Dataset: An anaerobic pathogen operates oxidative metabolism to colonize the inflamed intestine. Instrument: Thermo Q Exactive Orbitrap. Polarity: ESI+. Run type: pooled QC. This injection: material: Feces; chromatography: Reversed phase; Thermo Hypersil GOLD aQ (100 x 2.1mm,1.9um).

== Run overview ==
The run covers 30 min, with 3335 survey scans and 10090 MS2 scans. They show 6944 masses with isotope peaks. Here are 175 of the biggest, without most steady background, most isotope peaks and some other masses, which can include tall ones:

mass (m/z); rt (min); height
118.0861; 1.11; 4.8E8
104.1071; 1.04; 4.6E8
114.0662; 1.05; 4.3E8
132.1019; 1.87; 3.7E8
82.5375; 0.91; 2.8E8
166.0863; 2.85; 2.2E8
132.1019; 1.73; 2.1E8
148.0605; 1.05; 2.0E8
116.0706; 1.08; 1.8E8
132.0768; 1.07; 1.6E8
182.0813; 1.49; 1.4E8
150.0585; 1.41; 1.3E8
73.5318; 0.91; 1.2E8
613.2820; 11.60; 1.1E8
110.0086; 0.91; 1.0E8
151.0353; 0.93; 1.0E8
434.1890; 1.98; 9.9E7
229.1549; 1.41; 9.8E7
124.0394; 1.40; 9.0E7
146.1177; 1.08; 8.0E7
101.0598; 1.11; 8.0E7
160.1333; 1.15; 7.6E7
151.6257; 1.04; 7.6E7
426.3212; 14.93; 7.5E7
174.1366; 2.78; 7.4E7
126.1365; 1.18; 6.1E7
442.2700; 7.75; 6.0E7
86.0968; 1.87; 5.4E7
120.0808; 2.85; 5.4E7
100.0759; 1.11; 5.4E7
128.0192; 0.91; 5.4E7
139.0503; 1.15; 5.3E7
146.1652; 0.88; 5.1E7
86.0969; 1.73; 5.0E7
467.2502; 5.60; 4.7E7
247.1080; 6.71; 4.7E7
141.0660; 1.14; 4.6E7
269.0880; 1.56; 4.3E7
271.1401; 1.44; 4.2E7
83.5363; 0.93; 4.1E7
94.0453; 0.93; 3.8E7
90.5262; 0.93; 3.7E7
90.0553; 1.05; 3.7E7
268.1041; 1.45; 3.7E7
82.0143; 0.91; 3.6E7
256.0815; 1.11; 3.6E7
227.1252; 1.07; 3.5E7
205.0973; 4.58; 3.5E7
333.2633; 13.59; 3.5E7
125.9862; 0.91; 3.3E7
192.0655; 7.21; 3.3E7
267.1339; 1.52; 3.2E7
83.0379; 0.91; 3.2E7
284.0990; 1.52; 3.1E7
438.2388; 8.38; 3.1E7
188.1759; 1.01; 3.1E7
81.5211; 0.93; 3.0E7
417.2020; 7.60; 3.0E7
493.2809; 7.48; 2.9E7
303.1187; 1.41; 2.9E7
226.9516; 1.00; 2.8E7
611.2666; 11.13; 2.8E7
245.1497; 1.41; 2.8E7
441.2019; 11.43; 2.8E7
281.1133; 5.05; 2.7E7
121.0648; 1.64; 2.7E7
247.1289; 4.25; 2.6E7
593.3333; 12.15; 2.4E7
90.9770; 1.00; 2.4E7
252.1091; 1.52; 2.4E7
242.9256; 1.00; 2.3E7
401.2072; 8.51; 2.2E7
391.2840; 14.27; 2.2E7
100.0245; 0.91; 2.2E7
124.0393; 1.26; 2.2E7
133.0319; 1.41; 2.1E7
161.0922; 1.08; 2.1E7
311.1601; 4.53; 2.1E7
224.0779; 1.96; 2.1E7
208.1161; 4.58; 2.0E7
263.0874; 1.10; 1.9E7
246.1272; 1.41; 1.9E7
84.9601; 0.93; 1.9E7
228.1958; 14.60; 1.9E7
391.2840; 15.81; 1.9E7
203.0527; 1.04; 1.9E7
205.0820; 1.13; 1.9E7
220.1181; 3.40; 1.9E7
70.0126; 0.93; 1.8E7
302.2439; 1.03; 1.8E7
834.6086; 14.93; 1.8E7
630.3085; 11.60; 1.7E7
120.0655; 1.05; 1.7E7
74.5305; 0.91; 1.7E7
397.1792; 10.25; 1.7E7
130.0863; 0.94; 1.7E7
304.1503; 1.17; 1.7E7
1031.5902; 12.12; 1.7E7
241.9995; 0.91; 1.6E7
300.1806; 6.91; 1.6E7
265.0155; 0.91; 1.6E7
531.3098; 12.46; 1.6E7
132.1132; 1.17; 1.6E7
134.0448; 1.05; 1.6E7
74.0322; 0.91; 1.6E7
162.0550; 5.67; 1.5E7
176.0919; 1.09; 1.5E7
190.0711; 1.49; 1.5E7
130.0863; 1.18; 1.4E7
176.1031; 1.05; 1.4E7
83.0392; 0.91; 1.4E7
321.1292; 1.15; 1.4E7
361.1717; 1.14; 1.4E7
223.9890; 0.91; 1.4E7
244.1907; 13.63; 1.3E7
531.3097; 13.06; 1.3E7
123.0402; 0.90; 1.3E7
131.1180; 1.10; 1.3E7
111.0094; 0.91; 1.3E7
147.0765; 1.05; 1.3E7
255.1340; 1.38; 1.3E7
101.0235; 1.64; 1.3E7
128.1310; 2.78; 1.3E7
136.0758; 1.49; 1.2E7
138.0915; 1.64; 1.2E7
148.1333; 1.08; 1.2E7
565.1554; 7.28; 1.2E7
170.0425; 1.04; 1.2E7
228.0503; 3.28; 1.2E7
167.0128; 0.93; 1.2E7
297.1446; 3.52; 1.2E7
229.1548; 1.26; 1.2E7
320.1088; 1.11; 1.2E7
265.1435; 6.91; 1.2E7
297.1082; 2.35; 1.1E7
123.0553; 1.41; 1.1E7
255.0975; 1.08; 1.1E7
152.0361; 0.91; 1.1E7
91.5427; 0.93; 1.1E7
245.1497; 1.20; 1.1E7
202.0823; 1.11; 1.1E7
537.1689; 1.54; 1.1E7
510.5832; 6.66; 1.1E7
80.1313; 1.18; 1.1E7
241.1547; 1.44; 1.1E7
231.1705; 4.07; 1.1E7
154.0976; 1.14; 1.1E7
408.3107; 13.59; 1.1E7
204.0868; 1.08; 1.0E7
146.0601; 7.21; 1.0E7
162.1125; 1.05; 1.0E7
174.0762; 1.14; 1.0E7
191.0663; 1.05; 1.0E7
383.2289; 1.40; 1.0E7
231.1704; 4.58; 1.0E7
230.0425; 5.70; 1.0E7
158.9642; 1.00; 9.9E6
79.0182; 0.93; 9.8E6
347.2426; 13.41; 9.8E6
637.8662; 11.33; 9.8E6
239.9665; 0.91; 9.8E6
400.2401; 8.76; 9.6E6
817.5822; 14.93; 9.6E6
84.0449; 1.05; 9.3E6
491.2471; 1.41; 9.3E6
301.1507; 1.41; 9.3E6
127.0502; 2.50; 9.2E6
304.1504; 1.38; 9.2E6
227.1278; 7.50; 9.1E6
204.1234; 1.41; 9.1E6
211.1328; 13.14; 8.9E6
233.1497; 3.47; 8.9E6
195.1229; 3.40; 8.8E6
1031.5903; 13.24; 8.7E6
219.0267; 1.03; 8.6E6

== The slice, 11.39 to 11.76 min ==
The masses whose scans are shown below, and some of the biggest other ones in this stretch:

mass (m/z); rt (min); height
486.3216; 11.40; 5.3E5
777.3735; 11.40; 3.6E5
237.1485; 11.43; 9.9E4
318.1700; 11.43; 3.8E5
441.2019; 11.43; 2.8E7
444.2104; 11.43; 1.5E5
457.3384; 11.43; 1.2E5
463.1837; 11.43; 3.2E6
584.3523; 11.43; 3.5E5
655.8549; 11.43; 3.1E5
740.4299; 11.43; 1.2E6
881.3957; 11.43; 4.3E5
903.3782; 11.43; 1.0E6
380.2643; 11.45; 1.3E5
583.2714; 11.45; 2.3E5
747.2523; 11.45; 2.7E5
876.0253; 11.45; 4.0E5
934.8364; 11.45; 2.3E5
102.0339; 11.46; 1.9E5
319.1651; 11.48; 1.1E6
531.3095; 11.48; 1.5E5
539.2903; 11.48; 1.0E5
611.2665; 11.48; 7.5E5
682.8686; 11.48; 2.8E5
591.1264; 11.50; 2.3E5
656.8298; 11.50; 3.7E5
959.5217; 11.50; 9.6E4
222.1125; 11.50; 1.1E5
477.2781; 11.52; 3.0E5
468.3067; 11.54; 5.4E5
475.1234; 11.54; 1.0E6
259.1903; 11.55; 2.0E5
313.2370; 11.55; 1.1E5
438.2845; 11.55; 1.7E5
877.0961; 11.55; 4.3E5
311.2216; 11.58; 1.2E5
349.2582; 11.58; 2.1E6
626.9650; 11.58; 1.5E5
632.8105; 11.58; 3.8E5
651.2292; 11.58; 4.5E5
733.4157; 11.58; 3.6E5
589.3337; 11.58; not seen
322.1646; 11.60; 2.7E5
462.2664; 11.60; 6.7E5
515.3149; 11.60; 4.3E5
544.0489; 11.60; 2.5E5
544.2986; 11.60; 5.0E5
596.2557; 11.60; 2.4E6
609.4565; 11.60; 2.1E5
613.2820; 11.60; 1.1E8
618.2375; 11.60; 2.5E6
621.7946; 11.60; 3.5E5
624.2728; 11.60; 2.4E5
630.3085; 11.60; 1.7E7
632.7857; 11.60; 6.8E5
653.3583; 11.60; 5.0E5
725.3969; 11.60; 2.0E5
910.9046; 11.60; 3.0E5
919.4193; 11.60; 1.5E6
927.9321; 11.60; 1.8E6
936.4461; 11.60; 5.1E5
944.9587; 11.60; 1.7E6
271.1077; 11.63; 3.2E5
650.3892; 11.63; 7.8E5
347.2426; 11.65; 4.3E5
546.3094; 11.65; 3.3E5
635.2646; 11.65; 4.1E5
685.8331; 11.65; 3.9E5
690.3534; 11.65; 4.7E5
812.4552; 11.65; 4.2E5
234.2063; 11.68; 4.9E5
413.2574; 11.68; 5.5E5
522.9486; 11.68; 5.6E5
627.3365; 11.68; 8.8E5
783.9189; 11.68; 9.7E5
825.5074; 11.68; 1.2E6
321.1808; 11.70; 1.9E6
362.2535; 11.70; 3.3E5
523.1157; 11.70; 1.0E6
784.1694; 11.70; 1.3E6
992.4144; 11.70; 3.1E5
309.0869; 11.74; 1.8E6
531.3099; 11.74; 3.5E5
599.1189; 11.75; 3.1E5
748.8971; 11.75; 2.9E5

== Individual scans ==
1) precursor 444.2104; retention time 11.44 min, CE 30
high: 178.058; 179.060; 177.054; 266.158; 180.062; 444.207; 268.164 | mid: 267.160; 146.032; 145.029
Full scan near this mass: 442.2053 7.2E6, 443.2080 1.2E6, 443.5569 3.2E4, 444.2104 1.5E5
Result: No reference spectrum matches. No formula scored well.

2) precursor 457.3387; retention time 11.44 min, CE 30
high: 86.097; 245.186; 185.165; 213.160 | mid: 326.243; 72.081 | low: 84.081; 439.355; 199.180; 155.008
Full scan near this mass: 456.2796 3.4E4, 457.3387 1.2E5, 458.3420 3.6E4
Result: Ion C23H45N4O5+, likely [M+H]+ of C23H44N4O5; structure open. Estimated probability 0.96.
Peaks: 72.081 C4H10N+; 84.081 C5H10N+; 86.097 C5H12N+; 155.008 C5H3N2O4+; 185.165 C10H21N2O+; 199.180 C11H23N2O+; 213.160 C11H21N2O2+; 245.186 C12H25N2O3+; 326.243 C17H32N3O3+ (C6H13NO2 lost)

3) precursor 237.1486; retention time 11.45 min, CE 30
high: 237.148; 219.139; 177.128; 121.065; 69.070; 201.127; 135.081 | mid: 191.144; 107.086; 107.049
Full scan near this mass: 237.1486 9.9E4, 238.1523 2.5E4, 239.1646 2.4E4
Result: The ion is C14H21O3+. Estimated probability 0.99.
Peaks: 69.070 C5H9+ (C9H12O3 lost); 107.049 C7H7O+ (C7H14O2 lost); 107.086 C8H11+ (C6H10O3 lost); 121.065 C8H9O+ (C6H12O2 lost); 135.081 C9H11O+ (C5H10O2 lost); 177.128 C12H17O+ (C2H4O2 lost); 191.144 C13H19O+ (CH2O2 lost); 201.127 C14H17O+ (2 H2O lost); 219.139 C14H19O2+ (H2O lost); 237.148 C14H21O3+ (precursor)
Chance of each structure for C14H20O3 [M+H]+: CCCC=CC=CC1=C(CO)C(=O)CC(O)C1 22%; CC1C(=O)C=C2CCCCC2C1CCC(=O)O 3%; none of these 75%

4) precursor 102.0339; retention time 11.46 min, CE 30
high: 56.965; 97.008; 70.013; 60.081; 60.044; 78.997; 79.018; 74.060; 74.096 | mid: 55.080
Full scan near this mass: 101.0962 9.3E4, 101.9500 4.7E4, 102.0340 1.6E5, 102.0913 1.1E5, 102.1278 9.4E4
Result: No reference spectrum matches. No formula scored well. The spectrum may be mixed.

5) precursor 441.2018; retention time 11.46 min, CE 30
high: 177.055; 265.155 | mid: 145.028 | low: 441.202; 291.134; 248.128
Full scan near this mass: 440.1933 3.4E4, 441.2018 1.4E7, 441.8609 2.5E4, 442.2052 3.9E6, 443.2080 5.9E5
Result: Level 3: C24H28N2O6 | [M+H]+ | Diferuloyl putrescine or isomer | COc1cc(C=CC(=O)NCCCCNC(=O)C=Cc2ccc(O)c(OC)c2)ccc1O.
Peaks: 145.028 C9H5O2+; 177.055 C10H9O3+; 248.128 C14H18NO3+ (C10H11NO3 lost); 265.155 C14H21N2O3+ (C10H8O3 lost); 291.134 C15H19N2O4+ (C9H10O2 lost); 441.202 C24H29N2O6+ (precursor)

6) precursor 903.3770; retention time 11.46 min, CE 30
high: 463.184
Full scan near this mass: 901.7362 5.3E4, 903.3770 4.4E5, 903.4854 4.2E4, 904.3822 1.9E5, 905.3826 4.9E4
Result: Appears at about the same time as scan 5, and the two masses fit one molecule, C24H28N2O6, as [M+H]+ there and [2M+Na]+ here. Likely Diferuloyl putrescine, COc1cc(C=CC(=O)NCCCCNC(=O)C=Cc2ccc(O)c(OC)c2)ccc1O (C24H28N2O6, [2M+Na]+). Another ion of the same compound would help confirm this. Estimated probability 0.81.

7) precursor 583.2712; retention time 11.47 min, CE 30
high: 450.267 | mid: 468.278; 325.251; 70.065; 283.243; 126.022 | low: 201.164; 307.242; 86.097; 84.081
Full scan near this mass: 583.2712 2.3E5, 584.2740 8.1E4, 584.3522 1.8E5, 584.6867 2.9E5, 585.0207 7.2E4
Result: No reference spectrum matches. No formula scored well. Low-mass fragments fit 86.097 C5H12N+, 84.081 C5H10N+, 70.065 C4H8N+.

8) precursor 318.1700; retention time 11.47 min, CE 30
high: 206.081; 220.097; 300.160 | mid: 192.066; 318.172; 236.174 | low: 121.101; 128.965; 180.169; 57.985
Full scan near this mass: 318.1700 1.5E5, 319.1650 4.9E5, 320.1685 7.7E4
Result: The ion is C18H24NO4+. Estimated probability 0.99.
Peaks: 121.101 C9H13+ (C9H11NO4 lost); 192.066 C10H10NO3+ (C8H14O lost); 206.081 C11H12NO3+ (C7H12O lost); 220.097 C12H14NO3+ (C6H10O lost); 300.160 C18H22NO3+ (H2O lost); 318.172 C18H24NO4+ (precursor)

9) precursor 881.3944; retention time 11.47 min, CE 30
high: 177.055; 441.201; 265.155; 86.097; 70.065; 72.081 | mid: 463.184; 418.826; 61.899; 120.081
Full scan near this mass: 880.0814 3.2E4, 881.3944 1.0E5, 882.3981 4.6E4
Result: Appears at about the same time as scan 6, and the two masses fit one molecule, C24H28N2O6, as [2M+Na]+ there and [2M+H]+ here. Without that clue: The ion at 441.201 would be the monomer if this is a proton-bound dimer. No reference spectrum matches. No formula scored well. Low-mass fragments fit 120.081 C8H10N+, 86.097 C5H12N+, 72.081 C4H10N+, 70.065 C4H8N+.

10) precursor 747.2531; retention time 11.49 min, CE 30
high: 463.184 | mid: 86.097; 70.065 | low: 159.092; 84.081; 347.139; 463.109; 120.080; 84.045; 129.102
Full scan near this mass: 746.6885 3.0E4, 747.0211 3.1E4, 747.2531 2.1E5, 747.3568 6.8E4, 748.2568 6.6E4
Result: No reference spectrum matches. No formula scored well. Low-mass fragments fit 159.092 C10H11N2+, 86.097 C5H12N+, 84.081 C5H10N+, 70.065 C4H8N+.

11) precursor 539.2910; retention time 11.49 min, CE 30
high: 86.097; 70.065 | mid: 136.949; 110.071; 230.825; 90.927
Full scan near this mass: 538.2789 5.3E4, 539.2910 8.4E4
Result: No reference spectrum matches. No formula scored well. Low-mass fragments fit 110.071 C5H8N3+, 86.097 C5H12N+, 70.065 C4H8N+.

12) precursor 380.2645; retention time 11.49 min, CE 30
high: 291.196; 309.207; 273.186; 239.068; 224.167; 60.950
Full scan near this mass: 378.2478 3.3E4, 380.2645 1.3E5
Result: Tentative composition C18H38NO7+. Another ion of the same compound would help confirm this.

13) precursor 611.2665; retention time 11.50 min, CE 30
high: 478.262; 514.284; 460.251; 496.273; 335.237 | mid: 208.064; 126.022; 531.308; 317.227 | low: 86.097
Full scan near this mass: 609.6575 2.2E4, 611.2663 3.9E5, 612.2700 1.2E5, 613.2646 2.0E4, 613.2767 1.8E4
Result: Ion C26H47N2O10S2+, likely [M+NH4]+ of C26H43NO10S2; structure open. Estimated probability 0.77.
Peaks: 86.097 C5H12N+; 126.022 C2H8NO3S+; 208.064 C7H14NO4S+; 460.251 C23H40O7S+•; 514.284 C26H44NO7S+ (H3NO3S lost)
Chance of each structure for C26H43NO10S2 [M+NH4]+: CC(CCC(=O)NCCS(=O)(=O)O)C1CCC2C3C(=O)CC4CC(OS(=O)(=O)O)CCC4(C)C3CC(O)C12C (in silico) 11%; CC(CCC(=O)NCCS(=O)(=O)O)C1CCC2C3C(O)CC4CC(=O)CCC4(C)C3CC(OS(=O)(=O)O)C12C (in silico) 3%; none of these 86%

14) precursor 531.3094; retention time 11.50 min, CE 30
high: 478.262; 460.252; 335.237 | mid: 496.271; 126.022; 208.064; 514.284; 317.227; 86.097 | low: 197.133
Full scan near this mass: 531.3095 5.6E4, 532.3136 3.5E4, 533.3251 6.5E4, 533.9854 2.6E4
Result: Ion C26H47N2O7S+, likely [M+NH4]+ of C26H43NO7S; structure open. Estimated probability 0.95. Likely class: Steroids and steroid derivatives.
Peaks: 86.097 C5H12N+; 126.022 C2H8NO3S+; 197.133 C15H17+; 208.064 C7H14NO4S+; 317.227 C24H29+; 460.252 C26H38NO4S+; 478.262 C26H40NO5S+ (2 H2O + NH3 lost); 514.284 C26H44NO7S+ (NH3 lost)

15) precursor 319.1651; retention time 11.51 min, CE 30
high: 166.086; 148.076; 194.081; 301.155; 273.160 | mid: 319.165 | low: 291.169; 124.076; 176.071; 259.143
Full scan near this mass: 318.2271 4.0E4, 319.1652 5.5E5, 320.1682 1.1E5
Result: Ion C17H23N2O4+, likely [M+H]+ of C17H22N2O4; structure open. Estimated probability 0.95.
Peaks: 124.076 C7H10NO+ (C10H13NO3 lost); 148.076 C9H10NO+ (C8H13NO3 lost); 166.086 C9H12NO2+ (C8H11NO2 lost); 176.071 C10H10NO2+ (C7H13NO2 lost); 194.081 C10H12NO3+ (C7H11NO lost); 259.143 C15H19N2O2+ (C2H4O2 lost); 273.160 C16H21N2O2+ (CH2O2 lost); 301.155 C17H21N2O3+ (H2O lost); 319.165 C17H23N2O4+ (precursor)

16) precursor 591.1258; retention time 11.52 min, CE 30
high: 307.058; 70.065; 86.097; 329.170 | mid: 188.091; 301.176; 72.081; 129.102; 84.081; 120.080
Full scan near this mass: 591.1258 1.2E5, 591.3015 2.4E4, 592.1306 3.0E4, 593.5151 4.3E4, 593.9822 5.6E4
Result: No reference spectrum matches. No formula scored well. Low-mass fragments fit 129.102 C6H13N2O+, 86.097 C5H12N+, 84.081 C5H10N+, 72.081 C4H10N+, 70.065 C4H8N+.

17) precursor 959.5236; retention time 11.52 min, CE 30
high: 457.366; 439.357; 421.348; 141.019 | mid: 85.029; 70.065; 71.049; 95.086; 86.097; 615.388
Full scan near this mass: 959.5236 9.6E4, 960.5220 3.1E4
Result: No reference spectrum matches. No formula scored well. Low-mass fragments fit 141.019 C6H5O4+, 95.086 C7H11+, 85.029 C4H5O2+, 71.049 C4H7O+, 70.065 C4H8N+.

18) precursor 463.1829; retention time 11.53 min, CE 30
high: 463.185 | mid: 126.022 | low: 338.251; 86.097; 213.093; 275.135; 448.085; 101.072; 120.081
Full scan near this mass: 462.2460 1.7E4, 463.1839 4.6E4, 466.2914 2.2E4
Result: Elutes with scan 6, and the two masses fit one molecule, C24H28N2O6, as [2M+Na]+ there and [M+Na]+ here. Likely Diferuloyl putrescine, COc1cc(C=CC(=O)NCCCCNC(=O)C=Cc2ccc(O)c(OC)c2)ccc1O (C24H28N2O6, [M+Na]+). Another ion of the same compound would help confirm this. Estimated probability 0.89.
Peaks: 86.097 C5H12N+; 101.072 C4H9N2O+; 120.081 C8H10N+; 463.185 C24H28N2NaO6+ (precursor)

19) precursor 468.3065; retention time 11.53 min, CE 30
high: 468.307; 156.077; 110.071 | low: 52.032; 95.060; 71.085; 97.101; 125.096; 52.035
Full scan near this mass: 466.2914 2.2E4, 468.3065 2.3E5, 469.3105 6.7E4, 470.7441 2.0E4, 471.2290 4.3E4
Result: The ion is C24H42N3O6+. Estimated probability 1.00.
Peaks: 71.085 C5H11+; 95.060 C5H7N2+; 110.071 C5H8N3+; 156.077 C6H10N3O2+; 468.307 C24H42N3O6+ (precursor)

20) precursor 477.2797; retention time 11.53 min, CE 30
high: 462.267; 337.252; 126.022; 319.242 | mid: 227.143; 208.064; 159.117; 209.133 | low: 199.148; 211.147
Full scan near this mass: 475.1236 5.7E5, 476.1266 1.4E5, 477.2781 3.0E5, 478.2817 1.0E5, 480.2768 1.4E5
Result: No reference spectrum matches. No formula scored well. Low-mass fragments fit 159.117 C12H15+.

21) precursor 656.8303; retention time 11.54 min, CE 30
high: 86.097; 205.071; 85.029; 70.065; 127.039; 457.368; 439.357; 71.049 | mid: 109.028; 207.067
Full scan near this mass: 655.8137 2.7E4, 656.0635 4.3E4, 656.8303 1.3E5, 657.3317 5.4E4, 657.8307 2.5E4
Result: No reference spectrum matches. No formula scored well. Low-mass fragments fit 127.039 C6H7O3+, 86.097 C5H12N+, 85.029 C4H5O2+, 71.049 C4H7O+, 70.065 C4H8N+.

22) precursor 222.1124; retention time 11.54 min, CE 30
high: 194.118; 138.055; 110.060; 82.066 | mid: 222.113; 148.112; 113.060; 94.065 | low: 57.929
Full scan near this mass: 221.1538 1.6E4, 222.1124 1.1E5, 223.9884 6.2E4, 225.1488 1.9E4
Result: Ion C12H16NO3+, likely [M+H]+ of C12H15NO3; structure open. Estimated probability 0.80.
Peaks: 82.066 C5H8N+ (C7H8O3 lost); 94.065 C6H8N+ (C6H8O3 lost); 110.060 C6H8NO+ (C6H8O2 lost); 113.060 C6H9O2+ (C6H7NO lost); 138.055 C7H8NO2+ (C5H8O lost); 148.112 C10H14N+ (C2H2O3 lost); 194.118 C11H16NO2+ (CO lost); 222.113 C12H16NO3+ (precursor)
Chance of each structure for C12H15NO3 [M+H]+: CCC(C)C1C(=O)OCc2ccc(C=O)n21 42%; Cc1ccc(C=O)n1C1C(=O)OC(C)C1C (in silico) 3%; none of these 55%

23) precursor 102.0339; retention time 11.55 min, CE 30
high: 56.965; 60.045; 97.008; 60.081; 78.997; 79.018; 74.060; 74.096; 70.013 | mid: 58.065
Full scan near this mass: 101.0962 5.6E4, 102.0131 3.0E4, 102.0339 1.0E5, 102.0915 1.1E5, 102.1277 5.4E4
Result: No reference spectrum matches. No formula scored well. The spectrum may be mixed.

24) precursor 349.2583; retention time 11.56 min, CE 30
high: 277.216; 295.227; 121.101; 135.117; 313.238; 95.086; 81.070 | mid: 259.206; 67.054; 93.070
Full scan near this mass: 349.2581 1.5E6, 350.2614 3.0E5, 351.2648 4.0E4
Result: Ion C18H37O6+, likely [M+H]+ of C18H36O6; structure open. Estimated probability 0.99.
Peaks: 67.054 C5H7+; 81.070 C6H9+; 93.070 C7H9+; 95.086 C7H11+; 121.101 C9H13+; 135.117 C10H15+; 259.206 C18H27O+; 277.216 C18H29O2+; 295.227 C18H31O3+ (3 H2O lost); 313.238 C18H33O4+ (2 H2O lost)

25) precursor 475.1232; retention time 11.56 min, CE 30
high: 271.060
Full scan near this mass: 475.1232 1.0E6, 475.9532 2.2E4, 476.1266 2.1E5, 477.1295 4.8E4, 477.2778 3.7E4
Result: Tentatively Apigenin 7-O-(6''-O-acetylglucoside), CC(=O)OCC1OC(Oc2cc(O)c3c(=O)cc(-c4ccc(O)cc4)oc3c2)C(O)C(O)C1O or a related isomer (C23H22O11, [M+H]+). A better scan would help confirm this. Estimated probability 0.56.
Peaks: 271.060 C15H11O5+

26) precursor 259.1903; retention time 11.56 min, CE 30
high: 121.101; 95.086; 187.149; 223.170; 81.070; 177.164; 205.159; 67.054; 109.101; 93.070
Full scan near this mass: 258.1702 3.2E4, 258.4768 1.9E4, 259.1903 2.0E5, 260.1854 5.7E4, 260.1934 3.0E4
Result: Ion C14H27O4+, likely [M+H]+ of C14H26O4; structure open. Estimated probability 0.88.
Peaks: 67.054 C5H7+ (C9H20O4 lost); 81.070 C6H9+ (C8H18O4 lost); 93.070 C7H9+; 95.086 C7H11+ (C7H16O4 lost); 109.101 C8H13+ (C6H14O4 lost); 121.101 C9H13+; 177.164 C13H21+; 187.149 C14H19+; 205.159 C14H21O+ (3 H2O lost); 223.170 C14H23O2+ (2 H2O lost)

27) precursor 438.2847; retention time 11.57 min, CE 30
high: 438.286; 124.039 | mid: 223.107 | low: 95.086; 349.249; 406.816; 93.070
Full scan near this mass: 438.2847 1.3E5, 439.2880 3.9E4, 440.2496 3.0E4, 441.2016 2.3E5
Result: The ion is C24H40NO6+. Another ion of the same compound would help confirm this. Estimated probability 0.94.
Peaks: 93.070 C7H9+; 95.086 C7H11+; 124.039 C6H6NO2+; 438.286 C24H40NO6+ (precursor)

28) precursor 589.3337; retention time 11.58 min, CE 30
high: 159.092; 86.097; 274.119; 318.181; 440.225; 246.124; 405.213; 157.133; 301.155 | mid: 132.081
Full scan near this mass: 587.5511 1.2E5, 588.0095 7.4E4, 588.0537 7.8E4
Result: Ion C29H45N6O7+, likely [M+H]+ of C29H44N6O7; structure open. Estimated probability 0.93.
Peaks: 86.097 C5H12N+; 132.081 C9H10N+; 157.133 C8H17N2O+; 159.092 C10H11N2+; 246.124 C13H16N3O2+; 274.119 C14H16N3O3+; 301.155 C17H21N2O3+; 318.181 C17H24N3O3+; 405.213 C20H29N4O5+ (C9H16N2O2 lost)

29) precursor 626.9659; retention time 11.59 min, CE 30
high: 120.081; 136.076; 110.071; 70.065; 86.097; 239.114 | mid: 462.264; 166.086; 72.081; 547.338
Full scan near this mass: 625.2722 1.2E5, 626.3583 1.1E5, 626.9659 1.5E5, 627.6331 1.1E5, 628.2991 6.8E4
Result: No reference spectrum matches. No formula scored well. Low-mass fragments fit 136.076 C8H10NO+, 120.081 C8H10N+, 110.071 C5H8N3+, 86.097 C5H12N+, 72.081 C4H10N+, 70.065 C4H8N+.

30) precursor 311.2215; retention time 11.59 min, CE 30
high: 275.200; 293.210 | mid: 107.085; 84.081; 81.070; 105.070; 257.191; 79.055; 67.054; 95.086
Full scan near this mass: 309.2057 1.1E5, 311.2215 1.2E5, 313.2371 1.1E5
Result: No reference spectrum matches. No formula scored well. Mass differences fit 2 H2O to 275.200, 3 H2O to 257.191. Low-mass fragments fit 107.085 C8H11+, 105.070 C8H9+, 95.086 C7H11+, 84.081 C5H10N+, 81.070 C6H9+, 79.055 C6H7+, 67.054 C5H7+.

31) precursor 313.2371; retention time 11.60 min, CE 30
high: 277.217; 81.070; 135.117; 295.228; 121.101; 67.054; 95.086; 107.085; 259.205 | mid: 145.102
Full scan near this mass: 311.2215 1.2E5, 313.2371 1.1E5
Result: Appears at about the same time as scan 24, and together they fit one molecule, C18H36O6, as [M+H]+ there and [M+H-2H2O]+ here. Going by this scan only: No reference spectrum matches. No formula scored well. Mass differences fit H2O to 295.228, 2 H2O to 277.217, 3 H2O to 259.205. Low-mass fragments fit 135.117 C10H15+, 121.101 C9H13+, 107.085 C8H11+, 95.086 C7H11+, 81.070 C6H9+, 67.054 C5H7+.

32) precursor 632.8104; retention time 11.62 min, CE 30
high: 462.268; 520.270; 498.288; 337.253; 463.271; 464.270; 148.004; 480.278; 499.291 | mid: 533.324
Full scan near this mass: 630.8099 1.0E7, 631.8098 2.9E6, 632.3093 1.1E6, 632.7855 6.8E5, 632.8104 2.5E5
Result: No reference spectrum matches. No formula scored well. The spectrum may be mixed.

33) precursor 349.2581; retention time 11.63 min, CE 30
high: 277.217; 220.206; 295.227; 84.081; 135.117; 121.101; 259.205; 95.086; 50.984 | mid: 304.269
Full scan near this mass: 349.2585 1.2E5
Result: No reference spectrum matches. No formula scored well. Mass differences fit 3 H2O to 295.227. Low-mass fragments fit 135.117 C10H15+, 121.101 C9H13+, 95.086 C7H11+, 84.081 C5H10N+.

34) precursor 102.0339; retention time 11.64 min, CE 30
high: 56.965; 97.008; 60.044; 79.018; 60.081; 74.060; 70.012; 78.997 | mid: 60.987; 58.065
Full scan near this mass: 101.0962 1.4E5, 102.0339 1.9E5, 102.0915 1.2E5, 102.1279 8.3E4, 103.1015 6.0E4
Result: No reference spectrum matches. No formula scored well. The spectrum may be mixed.

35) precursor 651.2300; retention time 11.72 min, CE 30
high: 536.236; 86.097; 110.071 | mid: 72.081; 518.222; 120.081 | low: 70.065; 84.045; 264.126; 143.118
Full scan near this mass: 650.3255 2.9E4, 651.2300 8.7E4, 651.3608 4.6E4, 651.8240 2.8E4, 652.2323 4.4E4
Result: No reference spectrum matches. No formula scored well. Low-mass fragments fit 143.118 C7H15N2O+, 120.081 C8H10N+, 110.071 C5H8N3+, 86.097 C5H12N+, 84.045 C4H6NO+, 72.081 C4H10N+, 70.065 C4H8N+.

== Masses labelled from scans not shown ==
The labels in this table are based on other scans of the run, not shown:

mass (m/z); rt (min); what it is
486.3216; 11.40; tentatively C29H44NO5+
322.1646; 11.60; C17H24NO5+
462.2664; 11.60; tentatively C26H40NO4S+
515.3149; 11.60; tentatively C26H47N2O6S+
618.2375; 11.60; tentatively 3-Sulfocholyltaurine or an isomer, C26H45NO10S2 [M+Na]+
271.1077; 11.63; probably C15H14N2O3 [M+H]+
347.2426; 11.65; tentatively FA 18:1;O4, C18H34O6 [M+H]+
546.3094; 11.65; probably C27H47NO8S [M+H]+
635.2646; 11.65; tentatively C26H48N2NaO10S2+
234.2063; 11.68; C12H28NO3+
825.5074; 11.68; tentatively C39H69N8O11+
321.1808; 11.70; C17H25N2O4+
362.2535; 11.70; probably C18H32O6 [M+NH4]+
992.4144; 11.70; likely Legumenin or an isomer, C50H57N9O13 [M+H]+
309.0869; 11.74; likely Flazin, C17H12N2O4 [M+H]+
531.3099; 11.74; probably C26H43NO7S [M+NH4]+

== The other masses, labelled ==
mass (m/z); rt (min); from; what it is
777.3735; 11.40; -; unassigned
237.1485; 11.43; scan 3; C14H21O3+
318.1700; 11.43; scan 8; C18H24NO4+
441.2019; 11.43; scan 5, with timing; probably [M+H]+ of the molecule that gives 463.1837 (likely Diferuloyl putrescine)
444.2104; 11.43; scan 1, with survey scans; probably an isotope peak of 441.2019
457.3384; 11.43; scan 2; probably C23H44N4O5 [M+H]+
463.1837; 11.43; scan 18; likely Diferuloyl putrescine, C24H28N2O6 [M+Na]+
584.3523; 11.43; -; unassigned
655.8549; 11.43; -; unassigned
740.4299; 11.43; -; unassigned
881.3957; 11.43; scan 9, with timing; probably [2M+H]+ of the molecule that gives 463.1837 (likely Diferuloyl putrescine)
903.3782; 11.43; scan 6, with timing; probably [2M+Na]+ of the molecule that gives 463.1837 (likely Diferuloyl putrescine)
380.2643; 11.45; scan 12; tentatively C18H38NO7+
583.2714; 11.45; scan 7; unassigned
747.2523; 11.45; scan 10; unassigned
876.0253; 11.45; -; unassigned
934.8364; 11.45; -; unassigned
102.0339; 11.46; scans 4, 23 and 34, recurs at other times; unassigned (perhaps background, or a peak's tail)
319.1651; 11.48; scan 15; probably C17H22N2O4 [M+H]+
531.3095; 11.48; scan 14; probably C26H43NO7S [M+NH4]+
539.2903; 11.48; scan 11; unassigned
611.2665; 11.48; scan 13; probably C26H43NO10S2 [M+NH4]+
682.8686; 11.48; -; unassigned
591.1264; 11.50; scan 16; unassigned
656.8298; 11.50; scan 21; unassigned
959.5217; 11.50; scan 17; unassigned
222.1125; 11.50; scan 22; probably C12H15NO3 [M+H]+
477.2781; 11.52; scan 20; unassigned
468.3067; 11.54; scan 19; C24H42N3O6+
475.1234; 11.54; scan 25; tentatively Apigenin 7-O-(6''-O-acetylglucoside) or an isomer, C23H22O11 [M+H]+
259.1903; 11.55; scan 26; probably C14H26O4 [M+H]+
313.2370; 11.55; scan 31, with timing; probably [M+H-2H2O]+ of the molecule that gives 349.2582 (C18H36O6)
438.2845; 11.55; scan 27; probably C24H40NO6+
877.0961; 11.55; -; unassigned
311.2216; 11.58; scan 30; unassigned
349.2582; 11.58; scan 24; probably C18H36O6 [M+H]+
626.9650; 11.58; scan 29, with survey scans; probably an isotope peak of 626.6290
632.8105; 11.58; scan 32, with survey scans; probably an isotope peak of 630.3085
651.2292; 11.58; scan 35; unassigned
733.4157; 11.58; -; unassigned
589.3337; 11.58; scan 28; probably C29H44N6O7 [M+H]+ (not in the survey scan, so doubtful)
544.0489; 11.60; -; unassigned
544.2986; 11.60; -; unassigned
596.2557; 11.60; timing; probably [M+H]+ of the molecule that gives 618.2375 (tentatively 3-Sulfocholyltaurine or an isomer)
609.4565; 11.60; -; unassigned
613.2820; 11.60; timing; probably [M+NH4]+ of the molecule that gives 618.2375 (tentatively 3-Sulfocholyltaurine or an isomer)
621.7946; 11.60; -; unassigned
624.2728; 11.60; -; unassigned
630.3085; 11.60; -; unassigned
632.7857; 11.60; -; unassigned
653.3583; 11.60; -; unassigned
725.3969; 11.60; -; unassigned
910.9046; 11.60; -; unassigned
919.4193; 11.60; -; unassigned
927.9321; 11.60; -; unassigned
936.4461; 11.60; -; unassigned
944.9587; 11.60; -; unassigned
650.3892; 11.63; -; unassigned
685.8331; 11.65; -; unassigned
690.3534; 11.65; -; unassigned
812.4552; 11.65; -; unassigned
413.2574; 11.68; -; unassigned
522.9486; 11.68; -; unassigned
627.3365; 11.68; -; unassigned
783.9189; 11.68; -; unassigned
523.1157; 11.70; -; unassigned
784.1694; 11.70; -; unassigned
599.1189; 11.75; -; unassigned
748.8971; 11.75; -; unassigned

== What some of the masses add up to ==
- At 11.43 min, 4 masses probably come from one molecule, likely Diferuloyl putrescine (C24H28N2O6): 463.1837 [M+Na]+, 441.2019 [M+H]+, 881.3957 [2M+H]+ and 903.3782 [2M+Na]+.
- At 11.58 min, 2 masses probably come from one molecule, C18H36O6: 349.2582 [M+H]+ and 313.2370 [M+H-2H2O]+.
- At 11.60 min, 3 masses probably come from one molecule, tentatively 3-Sulfocholyltaurine or an isomer (C26H45NO10S2): 618.2375 [M+Na]+, 596.2557 [M+H]+ and 613.2820 [M+NH4]+.